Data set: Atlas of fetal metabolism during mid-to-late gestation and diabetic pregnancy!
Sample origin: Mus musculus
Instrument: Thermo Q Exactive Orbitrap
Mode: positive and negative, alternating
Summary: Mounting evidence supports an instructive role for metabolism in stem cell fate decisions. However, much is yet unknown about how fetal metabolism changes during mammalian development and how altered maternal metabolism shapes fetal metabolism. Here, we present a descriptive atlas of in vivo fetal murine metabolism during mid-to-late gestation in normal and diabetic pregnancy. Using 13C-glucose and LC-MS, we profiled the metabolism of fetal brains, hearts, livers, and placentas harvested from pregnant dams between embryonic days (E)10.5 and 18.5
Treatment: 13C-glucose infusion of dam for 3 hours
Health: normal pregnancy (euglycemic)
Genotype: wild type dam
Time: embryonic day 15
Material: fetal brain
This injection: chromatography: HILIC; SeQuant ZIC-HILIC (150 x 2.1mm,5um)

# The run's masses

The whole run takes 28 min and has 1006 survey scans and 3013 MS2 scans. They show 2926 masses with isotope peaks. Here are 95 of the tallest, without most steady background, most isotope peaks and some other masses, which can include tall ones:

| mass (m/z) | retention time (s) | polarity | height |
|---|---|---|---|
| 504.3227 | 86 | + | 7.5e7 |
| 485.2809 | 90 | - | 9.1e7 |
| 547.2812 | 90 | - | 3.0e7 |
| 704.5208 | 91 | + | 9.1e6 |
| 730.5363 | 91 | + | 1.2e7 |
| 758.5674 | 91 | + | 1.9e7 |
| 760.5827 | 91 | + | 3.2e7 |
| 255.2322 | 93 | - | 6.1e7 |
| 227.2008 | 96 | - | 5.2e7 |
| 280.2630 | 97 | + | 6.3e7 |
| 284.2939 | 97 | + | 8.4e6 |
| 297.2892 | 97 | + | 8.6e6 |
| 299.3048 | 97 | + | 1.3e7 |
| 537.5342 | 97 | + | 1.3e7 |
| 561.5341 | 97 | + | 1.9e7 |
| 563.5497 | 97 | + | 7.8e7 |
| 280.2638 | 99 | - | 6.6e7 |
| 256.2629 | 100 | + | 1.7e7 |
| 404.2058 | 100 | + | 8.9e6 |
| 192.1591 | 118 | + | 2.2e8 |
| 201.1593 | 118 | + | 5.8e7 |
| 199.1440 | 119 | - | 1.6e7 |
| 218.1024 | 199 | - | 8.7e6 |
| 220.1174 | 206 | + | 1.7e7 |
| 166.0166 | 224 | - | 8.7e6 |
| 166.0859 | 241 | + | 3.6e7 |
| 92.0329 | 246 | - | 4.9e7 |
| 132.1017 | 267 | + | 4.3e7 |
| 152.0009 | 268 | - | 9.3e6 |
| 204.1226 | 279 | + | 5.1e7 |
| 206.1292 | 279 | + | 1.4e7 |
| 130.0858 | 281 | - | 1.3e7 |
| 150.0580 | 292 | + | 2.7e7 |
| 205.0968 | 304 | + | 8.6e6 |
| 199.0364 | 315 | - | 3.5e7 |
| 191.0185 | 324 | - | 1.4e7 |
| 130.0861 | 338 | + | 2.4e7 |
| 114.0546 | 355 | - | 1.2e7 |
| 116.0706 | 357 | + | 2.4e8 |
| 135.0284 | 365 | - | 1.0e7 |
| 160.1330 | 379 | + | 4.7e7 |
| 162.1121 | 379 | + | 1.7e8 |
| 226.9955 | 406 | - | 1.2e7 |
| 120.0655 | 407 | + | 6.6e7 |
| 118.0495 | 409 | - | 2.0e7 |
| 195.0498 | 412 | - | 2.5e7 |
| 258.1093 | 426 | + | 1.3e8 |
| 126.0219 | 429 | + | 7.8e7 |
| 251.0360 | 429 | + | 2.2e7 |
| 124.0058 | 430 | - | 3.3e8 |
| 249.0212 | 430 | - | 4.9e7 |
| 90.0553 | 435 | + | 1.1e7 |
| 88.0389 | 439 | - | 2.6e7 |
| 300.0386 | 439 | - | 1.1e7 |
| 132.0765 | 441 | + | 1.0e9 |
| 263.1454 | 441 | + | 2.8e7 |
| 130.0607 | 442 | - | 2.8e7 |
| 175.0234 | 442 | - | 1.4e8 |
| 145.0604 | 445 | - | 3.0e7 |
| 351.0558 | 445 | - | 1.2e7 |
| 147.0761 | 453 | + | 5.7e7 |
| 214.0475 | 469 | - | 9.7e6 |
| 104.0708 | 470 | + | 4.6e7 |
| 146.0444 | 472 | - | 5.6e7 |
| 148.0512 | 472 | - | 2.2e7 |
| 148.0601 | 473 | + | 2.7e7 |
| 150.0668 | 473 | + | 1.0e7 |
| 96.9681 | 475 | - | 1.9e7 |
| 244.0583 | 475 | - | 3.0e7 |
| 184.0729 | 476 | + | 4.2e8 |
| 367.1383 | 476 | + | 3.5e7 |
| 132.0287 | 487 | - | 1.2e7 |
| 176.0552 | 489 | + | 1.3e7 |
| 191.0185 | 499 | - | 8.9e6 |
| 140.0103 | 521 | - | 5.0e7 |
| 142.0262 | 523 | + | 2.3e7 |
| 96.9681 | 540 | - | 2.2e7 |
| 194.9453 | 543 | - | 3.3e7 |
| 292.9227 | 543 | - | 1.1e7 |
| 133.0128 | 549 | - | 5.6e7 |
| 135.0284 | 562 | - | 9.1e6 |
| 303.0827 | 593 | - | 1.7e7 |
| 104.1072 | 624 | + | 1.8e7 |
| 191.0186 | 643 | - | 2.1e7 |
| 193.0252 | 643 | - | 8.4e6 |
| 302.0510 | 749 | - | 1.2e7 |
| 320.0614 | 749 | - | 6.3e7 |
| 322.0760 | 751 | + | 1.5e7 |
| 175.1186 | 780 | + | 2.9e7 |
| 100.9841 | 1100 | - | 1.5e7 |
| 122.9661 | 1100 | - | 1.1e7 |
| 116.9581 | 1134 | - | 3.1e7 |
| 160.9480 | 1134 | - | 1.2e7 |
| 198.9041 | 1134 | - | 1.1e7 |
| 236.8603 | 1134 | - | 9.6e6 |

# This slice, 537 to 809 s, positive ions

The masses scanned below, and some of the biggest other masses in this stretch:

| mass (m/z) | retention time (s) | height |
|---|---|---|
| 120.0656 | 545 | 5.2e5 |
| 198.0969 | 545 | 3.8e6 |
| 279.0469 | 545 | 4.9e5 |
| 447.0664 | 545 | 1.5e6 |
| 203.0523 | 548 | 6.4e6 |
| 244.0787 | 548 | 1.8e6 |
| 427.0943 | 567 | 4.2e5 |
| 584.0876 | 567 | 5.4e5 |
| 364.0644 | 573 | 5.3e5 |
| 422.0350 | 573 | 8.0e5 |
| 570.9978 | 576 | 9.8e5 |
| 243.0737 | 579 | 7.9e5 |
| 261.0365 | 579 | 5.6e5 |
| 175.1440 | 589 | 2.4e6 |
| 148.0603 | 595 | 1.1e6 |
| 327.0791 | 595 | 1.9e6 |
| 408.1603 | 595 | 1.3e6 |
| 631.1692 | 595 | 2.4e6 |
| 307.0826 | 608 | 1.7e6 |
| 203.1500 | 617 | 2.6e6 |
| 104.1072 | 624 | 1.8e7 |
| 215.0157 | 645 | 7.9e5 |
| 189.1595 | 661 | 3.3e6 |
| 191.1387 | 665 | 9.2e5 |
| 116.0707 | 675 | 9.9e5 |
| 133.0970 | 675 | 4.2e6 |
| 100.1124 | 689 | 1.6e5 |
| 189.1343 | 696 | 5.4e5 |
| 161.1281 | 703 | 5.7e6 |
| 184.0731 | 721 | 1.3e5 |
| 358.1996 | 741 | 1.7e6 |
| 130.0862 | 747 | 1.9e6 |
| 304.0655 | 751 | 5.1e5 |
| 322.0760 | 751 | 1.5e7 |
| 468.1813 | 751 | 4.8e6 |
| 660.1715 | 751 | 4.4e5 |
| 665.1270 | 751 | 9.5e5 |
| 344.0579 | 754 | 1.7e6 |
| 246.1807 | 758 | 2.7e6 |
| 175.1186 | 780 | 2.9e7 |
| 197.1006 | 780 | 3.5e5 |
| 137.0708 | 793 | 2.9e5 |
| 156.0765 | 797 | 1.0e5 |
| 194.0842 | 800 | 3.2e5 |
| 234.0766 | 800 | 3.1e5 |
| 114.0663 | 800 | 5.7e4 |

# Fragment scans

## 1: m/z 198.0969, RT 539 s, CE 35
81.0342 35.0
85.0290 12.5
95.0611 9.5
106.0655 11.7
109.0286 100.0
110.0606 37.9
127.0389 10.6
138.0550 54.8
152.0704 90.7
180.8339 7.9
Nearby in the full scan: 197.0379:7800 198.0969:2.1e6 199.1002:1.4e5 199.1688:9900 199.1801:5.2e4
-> Likely myo-Inositol, OC1C(O)C(O)C(O)C(O)C1O or a close isomer (C6H12O6, [M+NH4]+).

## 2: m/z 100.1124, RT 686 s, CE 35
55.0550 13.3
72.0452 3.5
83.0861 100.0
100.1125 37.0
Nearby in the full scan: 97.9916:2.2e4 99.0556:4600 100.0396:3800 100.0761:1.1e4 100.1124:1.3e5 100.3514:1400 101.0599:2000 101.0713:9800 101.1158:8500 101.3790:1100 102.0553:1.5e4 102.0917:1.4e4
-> Composition C6H14N+; not identified further. Class: Organonitrogen compounds.
Assigned peaks: 55.0550 = C4H7+ | 83.0861 = C6H11+ | 100.1125 = C6H14N+ precursor

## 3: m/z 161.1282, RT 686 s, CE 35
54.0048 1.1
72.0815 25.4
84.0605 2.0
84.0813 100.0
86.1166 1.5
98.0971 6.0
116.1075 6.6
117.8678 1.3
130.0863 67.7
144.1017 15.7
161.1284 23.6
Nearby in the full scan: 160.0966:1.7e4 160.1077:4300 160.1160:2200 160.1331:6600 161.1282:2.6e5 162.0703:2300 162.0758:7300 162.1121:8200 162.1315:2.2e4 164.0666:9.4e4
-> [M+H]+ of N-Methyllysine (C7H16N2O2); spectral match. CNCCCCC(N)C(=O)O Stereochemistry is not determined.
Assigned peaks: 84.0813 = C5H10N+ | 98.0971 = C6H12N+ | 116.1075 = C6H14NO+ | 130.0863 = C6H12NO2+ | 144.1017 = C7H14NO2+ | 161.1284 = C7H17N2O2+ precursor

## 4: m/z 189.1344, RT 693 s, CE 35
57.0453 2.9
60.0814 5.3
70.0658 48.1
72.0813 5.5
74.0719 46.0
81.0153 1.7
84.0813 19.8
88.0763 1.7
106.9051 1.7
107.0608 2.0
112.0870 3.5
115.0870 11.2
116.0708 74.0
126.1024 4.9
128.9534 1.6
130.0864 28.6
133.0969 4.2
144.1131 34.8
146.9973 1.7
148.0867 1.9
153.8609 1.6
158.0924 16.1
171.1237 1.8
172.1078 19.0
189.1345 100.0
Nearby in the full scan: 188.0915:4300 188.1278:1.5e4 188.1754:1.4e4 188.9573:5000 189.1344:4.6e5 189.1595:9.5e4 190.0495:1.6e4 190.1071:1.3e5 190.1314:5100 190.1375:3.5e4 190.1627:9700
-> Putatively Targinine (C7H16N4O2, [M+H]+): CNC(=N)NCCCC(N)C(=O)O.
Assigned peaks: 57.0453 = C2H5N2+ | 70.0658 = C4H8N+ | 72.0813 = C4H10N+ | 112.0870 = C5H10N3+ | 115.0870 = C5H11N2O+ | 116.0708 = C5H10NO2+ (*CCCC(N)C(=O)O) | 126.1024 = C6H12N3+ | 133.0969 = C5H13N2O2+ (*NCCCC(N)C(=O)O) | 144.1131 = C6H14N3O+ | 158.0924 = C6H12N3O2+ | 171.1237 = C7H15N4O+ | 172.1078 = C7H14N3O2+ | 189.1345 = C7H17N4O2+ precursor

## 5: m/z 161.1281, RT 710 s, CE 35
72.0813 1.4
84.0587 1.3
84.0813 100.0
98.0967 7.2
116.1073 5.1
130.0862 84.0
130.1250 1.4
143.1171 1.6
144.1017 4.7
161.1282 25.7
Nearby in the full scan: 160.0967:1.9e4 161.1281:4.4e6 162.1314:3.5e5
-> [M+H]+, C7H16N2O2, CNCCCCC(N)C(=O)O, N-Methyllysine [level 2] Stereochemistry is not determined.
Assigned peaks: 84.0813 = C5H10N+ | 98.0967 = C6H12N+ | 116.1073 = C6H14NO+ | 130.0862 = C6H12NO2+ | 143.1171 = C7H15N2O+ | 144.1017 = C7H14NO2+ | 161.1282 = C7H17N2O2+ precursor

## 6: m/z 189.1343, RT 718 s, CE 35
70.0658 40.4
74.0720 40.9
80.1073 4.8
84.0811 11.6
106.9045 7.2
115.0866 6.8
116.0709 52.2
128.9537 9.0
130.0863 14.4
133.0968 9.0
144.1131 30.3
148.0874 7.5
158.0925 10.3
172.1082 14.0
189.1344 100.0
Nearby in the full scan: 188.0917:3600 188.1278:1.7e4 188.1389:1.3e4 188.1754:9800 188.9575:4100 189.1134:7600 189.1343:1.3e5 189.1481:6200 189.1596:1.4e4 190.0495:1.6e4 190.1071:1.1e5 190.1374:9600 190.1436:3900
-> [M+H]+ of Targinine (C7H16N4O2); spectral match. CNC(=N)NCCCC(N)C(=O)O.
Assigned peaks: 70.0658 = C4H8N+ | 115.0866 = C5H11N2O+ | 116.0709 = C5H10NO2+ (*CCCC(N)C(=O)O) | 133.0968 = C5H13N2O2+ (*NCCCC(N)C(=O)O) | 144.1131 = C6H14N3O+ | 158.0925 = C6H12N3O2+ | 172.1082 = C7H14N3O2+ | 189.1344 = C7H17N4O2+ precursor

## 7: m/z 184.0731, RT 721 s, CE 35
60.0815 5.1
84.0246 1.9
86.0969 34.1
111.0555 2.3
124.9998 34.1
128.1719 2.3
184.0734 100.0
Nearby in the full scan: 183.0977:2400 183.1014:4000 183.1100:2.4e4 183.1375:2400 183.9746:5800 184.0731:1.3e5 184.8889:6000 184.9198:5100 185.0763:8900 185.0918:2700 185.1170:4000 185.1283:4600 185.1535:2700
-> C5H15NO4P, seen as [M]+; assigned to Phosphocholine, C[N+](C)(C)CCOP(=O)([O-])O.
Assigned peaks: 60.0815 = C3H10N+ protonated trimethylamine | 86.0969 = C5H12N+ | 124.9998 = C2H6O4P+ | 184.0734 = C5H15NO4P+ precursor
Ranked candidates for C5H14NO4P [M]+: Phosphocholine, C[N+](C)(C)CCOP(=O)([O-])O (0.95) | not listed (0.05)

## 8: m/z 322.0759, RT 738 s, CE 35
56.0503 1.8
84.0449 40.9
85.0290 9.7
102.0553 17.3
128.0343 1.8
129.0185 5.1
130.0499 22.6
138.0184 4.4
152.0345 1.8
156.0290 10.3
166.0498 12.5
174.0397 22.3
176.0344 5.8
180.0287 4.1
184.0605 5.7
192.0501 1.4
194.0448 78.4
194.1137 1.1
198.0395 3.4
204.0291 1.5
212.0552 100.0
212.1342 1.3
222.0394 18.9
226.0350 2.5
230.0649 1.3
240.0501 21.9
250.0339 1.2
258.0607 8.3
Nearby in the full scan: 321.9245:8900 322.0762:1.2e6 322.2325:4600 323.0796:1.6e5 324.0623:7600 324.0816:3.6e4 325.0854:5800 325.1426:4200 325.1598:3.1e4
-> C11H16NO10+; most likely C11H15NO10 as [M+H]+. No structure assigned.
Assigned peaks: 84.0449 = C4H6NO+ | 85.0290 = C4H5O2+ | 102.0553 = C4H8NO2+ | 129.0185 = C5H5O4+ | 130.0499 = C5H8NO3+ | 138.0184 = C6H4NO3+ | 156.0290 = C6H6NO4+ | 166.0498 = C8H8NO3+ | 174.0397 = C6H8NO5+ | 176.0344 = C9H6NO3+ | 180.0287 = C8H6NO4+ | 184.0605 = C8H10NO4+ | 194.0448 = C9H8NO4+ | 212.0552 = C9H10NO5+ | 222.0394 = C10H8NO5+ | 240.0501 = C10H10NO6+ | 258.0607 = C10H12NO7+

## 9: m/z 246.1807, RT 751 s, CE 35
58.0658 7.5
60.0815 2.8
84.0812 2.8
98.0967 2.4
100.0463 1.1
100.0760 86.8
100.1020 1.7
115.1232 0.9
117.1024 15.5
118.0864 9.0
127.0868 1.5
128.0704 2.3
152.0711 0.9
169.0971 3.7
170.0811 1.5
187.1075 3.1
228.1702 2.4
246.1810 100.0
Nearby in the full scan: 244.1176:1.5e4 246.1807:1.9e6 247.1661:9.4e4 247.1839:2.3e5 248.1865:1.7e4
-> C11H24N3O3+; most likely C11H24N3O3 as [M]+. No structure assigned. Class: Carboxylic acids and derivatives.
Assigned peaks: 58.0658 = C3H8N+ | 100.0760 = C5H10NO+ | 117.1024 = C5H13N2O+ | 118.0864 = C5H12NO2+ | 169.0971 = C8H13N2O2+ | 246.1810 = C11H24N3O3+ precursor
Ranked candidates for C11H24N3O3 [M]+: C[N+](C)(C)CC(=O)NCCCCC(N)C(=O)O (0.22) | C[N+](C)(C)CC(=O)NC(CCCCN)C(=O)O (in silico) (0.12) | not listed (0.66)

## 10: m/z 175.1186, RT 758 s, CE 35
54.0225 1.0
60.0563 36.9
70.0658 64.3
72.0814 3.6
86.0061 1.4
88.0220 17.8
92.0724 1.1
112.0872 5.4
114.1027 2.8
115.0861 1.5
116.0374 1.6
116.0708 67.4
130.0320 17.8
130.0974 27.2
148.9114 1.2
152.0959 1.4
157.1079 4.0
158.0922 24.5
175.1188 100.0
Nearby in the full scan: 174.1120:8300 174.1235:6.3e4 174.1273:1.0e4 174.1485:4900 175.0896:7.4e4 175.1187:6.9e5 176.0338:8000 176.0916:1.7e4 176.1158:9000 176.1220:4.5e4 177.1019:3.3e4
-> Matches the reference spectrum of Arginine. Formula C6H14N4O2, ion [M+H]+, structure N=C(N)NCCCC(N)C(=O)O. Regioisomers cannot be ruled out by MS2.
Assigned peaks: 70.0658 = C4H8N+ | 72.0814 = C4H10N+ | 112.0872 = C5H10N3+ | 114.1027 = C5H12N3+ | 115.0861 = C5H11N2O+ | 116.0708 = C5H10NO2+ (*CCCC(N)C(=O)O) | 130.0974 = C5H12N3O+ | 157.1079 = C6H13N4O+ | 158.0922 = C6H12N3O2+ | 175.1188 = C6H15N4O2+ precursor

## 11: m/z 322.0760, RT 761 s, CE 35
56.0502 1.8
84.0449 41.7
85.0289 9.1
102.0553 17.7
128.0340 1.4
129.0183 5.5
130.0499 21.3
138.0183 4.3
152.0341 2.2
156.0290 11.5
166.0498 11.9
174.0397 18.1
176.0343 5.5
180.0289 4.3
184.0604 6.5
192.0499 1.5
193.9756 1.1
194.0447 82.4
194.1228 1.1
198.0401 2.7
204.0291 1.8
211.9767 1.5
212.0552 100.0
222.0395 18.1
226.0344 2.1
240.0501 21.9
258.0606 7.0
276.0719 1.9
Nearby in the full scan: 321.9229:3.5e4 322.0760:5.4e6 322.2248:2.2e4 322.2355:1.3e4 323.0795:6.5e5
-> C11H16NO10+; most likely C11H15NO10 as [M+H]+. No structure assigned.
Assigned peaks: 84.0449 = C4H6NO+ | 85.0289 = C4H5O2+ | 102.0553 = C4H8NO2+ | 129.0183 = C5H5O4+ | 130.0499 = C5H8NO3+ | 138.0183 = C6H4NO3+ | 156.0290 = C6H6NO4+ | 166.0498 = C8H8NO3+ | 174.0397 = C6H8NO5+ | 176.0343 = C9H6NO3+ | 180.0289 = C8H6NO4+ | 184.0604 = C8H10NO4+ | 194.0447 = C9H8NO4+ | 212.0552 = C9H10NO5+ | 222.0395 = C10H8NO5+ | 240.0501 = C10H10NO6+ | 258.0606 = C10H12NO7+

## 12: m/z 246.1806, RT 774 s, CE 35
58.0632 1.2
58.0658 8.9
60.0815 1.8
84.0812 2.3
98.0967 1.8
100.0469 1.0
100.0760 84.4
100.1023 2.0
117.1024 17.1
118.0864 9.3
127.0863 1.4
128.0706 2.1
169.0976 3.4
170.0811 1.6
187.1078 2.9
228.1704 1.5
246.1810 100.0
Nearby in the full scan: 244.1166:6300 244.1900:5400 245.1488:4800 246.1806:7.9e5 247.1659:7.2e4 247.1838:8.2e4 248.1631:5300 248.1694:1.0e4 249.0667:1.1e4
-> C11H24N3O3+; most likely C11H24N3O3 as [M]+. No structure assigned.
Assigned peaks: 58.0658 = C3H8N+ | 100.0760 = C5H10NO+ | 117.1024 = C5H13N2O+ | 118.0864 = C5H12NO2+ | 169.0976 = C8H13N2O2+ | 246.1810 = C11H24N3O3+ precursor
Ranked candidates for C11H24N3O3 [M]+: C[N+](C)(C)CC(=O)NCCCCC(N)C(=O)O (0.22) | C[N+](C)(C)CC(=O)NC(CCCCN)C(=O)O (in silico) (0.12) | not listed (0.66)

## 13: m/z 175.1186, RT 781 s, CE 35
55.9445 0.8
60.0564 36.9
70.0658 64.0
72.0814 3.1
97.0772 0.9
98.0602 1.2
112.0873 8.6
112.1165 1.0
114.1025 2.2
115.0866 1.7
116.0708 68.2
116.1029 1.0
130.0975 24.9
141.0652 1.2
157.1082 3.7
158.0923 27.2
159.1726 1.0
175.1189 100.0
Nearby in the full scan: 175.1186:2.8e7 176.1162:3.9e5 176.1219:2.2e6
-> [M+H]+, C6H14N4O2, N=C(N)NCCCC(N)C(=O)O, Arginine [level 2].
Assigned peaks: 70.0658 = C4H8N+ | 72.0814 = C4H10N+ | 98.0602 = C5H8NO+ | 112.0873 = C5H10N3+ | 114.1025 = C5H12N3+ | 115.0866 = C5H11N2O+ | 116.0708 = C5H10NO2+ (*CCCC(N)C(=O)O) | 130.0975 = C5H12N3O+ | 157.1082 = C6H13N4O+ | 158.0923 = C6H12N3O2+ | 175.1189 = C6H15N4O2+ precursor

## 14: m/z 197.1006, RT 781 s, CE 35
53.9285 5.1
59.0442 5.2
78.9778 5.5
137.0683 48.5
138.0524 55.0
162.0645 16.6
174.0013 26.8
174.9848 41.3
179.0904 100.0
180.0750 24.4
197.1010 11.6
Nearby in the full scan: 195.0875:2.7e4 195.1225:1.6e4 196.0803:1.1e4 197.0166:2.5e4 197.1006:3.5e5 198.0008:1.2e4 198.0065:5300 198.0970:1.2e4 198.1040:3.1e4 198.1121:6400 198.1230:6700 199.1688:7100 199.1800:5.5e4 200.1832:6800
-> This mass peaks at the same time as that of scan 10, and the two masses fit one molecule, C6H14N4O2, as [M+H]+ there and [M+Na]+ here. Level 3: C6H14N4O2 | [M+Na]+ | Arginine or isomer | N=C(N)NCCCC(N)C(=O)O.
Assigned peaks: 137.0683 = C5H10N2NaO+ | 138.0524 = C5H9NNaO2+ | 179.0904 = C6H12N4NaO+ | 180.0750 = C6H11N3NaO2+ | 197.1010 = C6H14N4NaO2+ precursor

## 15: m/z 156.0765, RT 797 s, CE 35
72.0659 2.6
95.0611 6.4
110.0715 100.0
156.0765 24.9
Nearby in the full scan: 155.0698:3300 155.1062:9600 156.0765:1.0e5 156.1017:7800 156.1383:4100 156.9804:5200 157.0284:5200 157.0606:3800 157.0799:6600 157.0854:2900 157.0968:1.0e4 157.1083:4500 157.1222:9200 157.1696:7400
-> C6H10N3O2+; most likely C6H9N3O2 as [M+H]+. No structure assigned.
Assigned peaks: 95.0611 = C5H7N2+ | 110.0715 = C5H8N3+ | 156.0765 = C6H10N3O2+ precursor
Ranked candidates for C6H9N3O2 [M+H]+: histidine, NC(Cc1c[nH]cn1)C(=O)O (0.34) | 3-(1-Pyrazolyl)-alanine, NC(Cn1cccn1)C(=O)O (0.04) | Cc1ncc(N)n1CC(=O)O (in silico) (0.03) | not listed (0.59)

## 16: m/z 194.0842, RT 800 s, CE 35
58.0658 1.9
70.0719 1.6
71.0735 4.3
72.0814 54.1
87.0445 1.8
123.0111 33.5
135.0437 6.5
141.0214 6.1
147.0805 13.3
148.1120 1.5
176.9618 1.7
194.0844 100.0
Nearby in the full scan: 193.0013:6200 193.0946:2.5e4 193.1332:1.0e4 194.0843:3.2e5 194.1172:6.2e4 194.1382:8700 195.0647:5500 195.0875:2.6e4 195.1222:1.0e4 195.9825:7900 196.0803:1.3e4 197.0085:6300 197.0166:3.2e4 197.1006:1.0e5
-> Ion formula probably C7H16NO3S+.
Assigned peaks: 72.0814 = C4H10N+ | 123.0111 = C3H7O3S+ | 194.0844 = C7H16NO3S+ precursor

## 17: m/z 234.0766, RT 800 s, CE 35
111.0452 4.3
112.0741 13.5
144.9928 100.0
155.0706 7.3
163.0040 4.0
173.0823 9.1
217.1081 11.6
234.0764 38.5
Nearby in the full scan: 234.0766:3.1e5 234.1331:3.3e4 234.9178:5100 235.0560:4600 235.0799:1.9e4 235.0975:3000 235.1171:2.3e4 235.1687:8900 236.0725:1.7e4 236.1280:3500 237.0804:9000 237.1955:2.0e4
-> Tentatively C[N+](C)(CCO)CCCS(=O)(=O)[O-] (C7H17NO4S, [M+Na]+).
Assigned peaks: 112.0741 = C4H11NNaO+ | 144.9928 = C3H6NaO3S+ | 163.0040 = C3H8NaO4S+ | 234.0764 = C7H17NNaO4S+ precursor
Ranked candidates for C7H17NO4S [M+Na]+: C[N+](C)(CCO)CCCS(=O)(=O)[O-] (0.59) | not listed (0.41)

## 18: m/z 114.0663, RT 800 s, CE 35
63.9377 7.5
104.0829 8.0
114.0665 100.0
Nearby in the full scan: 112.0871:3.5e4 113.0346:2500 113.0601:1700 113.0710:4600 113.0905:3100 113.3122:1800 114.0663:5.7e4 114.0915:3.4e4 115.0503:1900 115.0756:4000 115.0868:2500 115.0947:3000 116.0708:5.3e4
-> Ion formula probably C4H8N3O+. A better scan would help confirm this.

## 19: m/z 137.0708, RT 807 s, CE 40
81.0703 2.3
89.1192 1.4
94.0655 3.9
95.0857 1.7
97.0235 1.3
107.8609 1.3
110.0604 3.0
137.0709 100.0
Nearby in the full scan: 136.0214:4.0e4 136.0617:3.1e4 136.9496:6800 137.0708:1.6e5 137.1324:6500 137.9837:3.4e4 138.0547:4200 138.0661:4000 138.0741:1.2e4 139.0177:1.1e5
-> C7H9N2O+; most likely C7H9N2O as [M]+. No structure assigned.
Assigned peaks: 81.0703 = C6H9+ | 94.0655 = C6H8N+ | 110.0604 = C6H8NO+ | 137.0709 = C7H9N2O+ precursor
Ranked candidates for C7H9N2O [M]+: 1-Methylnicotinamide, C[n+]1cccc(C(N)=O)c1 (0.42) | not listed (0.58)

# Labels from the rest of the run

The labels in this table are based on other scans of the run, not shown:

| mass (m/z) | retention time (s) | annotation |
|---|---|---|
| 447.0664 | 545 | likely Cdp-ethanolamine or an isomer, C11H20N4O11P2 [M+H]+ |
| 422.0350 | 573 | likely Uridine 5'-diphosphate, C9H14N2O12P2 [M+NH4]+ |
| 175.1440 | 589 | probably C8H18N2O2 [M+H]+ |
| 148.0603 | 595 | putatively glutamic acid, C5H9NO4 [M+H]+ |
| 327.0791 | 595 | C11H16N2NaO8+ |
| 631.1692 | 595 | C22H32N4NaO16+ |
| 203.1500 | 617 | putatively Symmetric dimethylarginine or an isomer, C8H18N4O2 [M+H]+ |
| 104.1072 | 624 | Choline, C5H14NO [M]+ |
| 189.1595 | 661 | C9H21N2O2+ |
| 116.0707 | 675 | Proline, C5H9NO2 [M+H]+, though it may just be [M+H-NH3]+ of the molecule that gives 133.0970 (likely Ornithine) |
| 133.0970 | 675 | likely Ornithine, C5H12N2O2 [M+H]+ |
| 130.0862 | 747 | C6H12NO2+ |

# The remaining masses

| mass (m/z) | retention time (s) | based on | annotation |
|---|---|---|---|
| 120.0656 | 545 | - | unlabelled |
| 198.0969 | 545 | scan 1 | likely myo-Inositol or an isomer, C6H12O6 [M+NH4]+ |
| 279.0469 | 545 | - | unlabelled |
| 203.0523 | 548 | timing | probably [M+Na]+ of the molecule that gives 198.0969 (likely myo-Inositol or an isomer) |
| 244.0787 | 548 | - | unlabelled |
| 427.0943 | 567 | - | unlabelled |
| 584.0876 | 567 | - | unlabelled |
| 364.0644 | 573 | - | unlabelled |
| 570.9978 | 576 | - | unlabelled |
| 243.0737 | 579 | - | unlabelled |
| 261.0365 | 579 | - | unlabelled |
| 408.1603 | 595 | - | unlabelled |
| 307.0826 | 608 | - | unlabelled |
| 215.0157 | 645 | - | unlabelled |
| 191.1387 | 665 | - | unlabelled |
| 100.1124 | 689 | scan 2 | C6H14N+ |
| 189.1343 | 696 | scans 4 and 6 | putatively Targinine, C7H16N4O2 [M+H]+ |
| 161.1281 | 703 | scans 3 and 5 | putatively N-Methyllysine, C7H16N2O2 [M+H]+ |
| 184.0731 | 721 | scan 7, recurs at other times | Phosphocholine, C5H15NO4P [M]+ (perhaps background, or a peak's tail) |
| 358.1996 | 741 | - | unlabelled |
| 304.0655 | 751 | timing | probably [M+H-H2O]+ of the molecule that gives 322.0760 (C11H15NO10) |
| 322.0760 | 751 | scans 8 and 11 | probably C11H15NO10 [M+H]+ |
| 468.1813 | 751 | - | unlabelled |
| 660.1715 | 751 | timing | probably [2M+NH4]+ of the molecule that gives 322.0760 (C11H15NO10) |
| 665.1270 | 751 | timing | probably [2M+Na]+ of the molecule that gives 322.0760 (C11H15NO10) |
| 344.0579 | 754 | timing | probably [M+Na]+ of the molecule that gives 322.0760 (C11H15NO10) |
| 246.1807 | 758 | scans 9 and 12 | probably C11H24N3O3 [M]+ |
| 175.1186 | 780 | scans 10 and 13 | putatively Arginine, C6H14N4O2 [M+H]+ |
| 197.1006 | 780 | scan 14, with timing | probably [M+Na]+ of the molecule that gives 175.1186 (putatively Arginine) |
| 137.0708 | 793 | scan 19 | probably C7H9N2O [M]+ |
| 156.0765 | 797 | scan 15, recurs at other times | probably C6H9N3O2 [M+H]+ (perhaps background, or a peak's tail) |
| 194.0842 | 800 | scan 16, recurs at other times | tentatively C7H16NO3S+ (perhaps background, or a peak's tail) |
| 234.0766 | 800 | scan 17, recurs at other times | tentatively C[N+](C)(CCO)CCCS(=O)(=O)[O-], C7H17NO4S [M+Na]+, usually a lab contaminant (perhaps background, or a peak's tail) |
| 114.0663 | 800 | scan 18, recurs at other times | tentatively C4H8N3O+ (perhaps background, or a peak's tail) |

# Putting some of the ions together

- At 545 s, 2 masses probably come from one molecule, likely myo-Inositol or an isomer (C6H12O6): 198.0969 [M+NH4]+ and 203.0523 [M+Na]+.
- At 751 s, 5 masses probably come from one molecule, C11H15NO10: 322.0760 [M+H]+, 344.0579 [M+Na]+, 304.0655 [M+H-H2O]+, 665.1270 [2M+Na]+ and 660.1715 [2M+NH4]+.
- At 780 s, 2 masses probably come from one molecule, putatively Arginine (C6H14N4O2): 175.1186 [M+H]+ and 197.1006 [M+Na]+.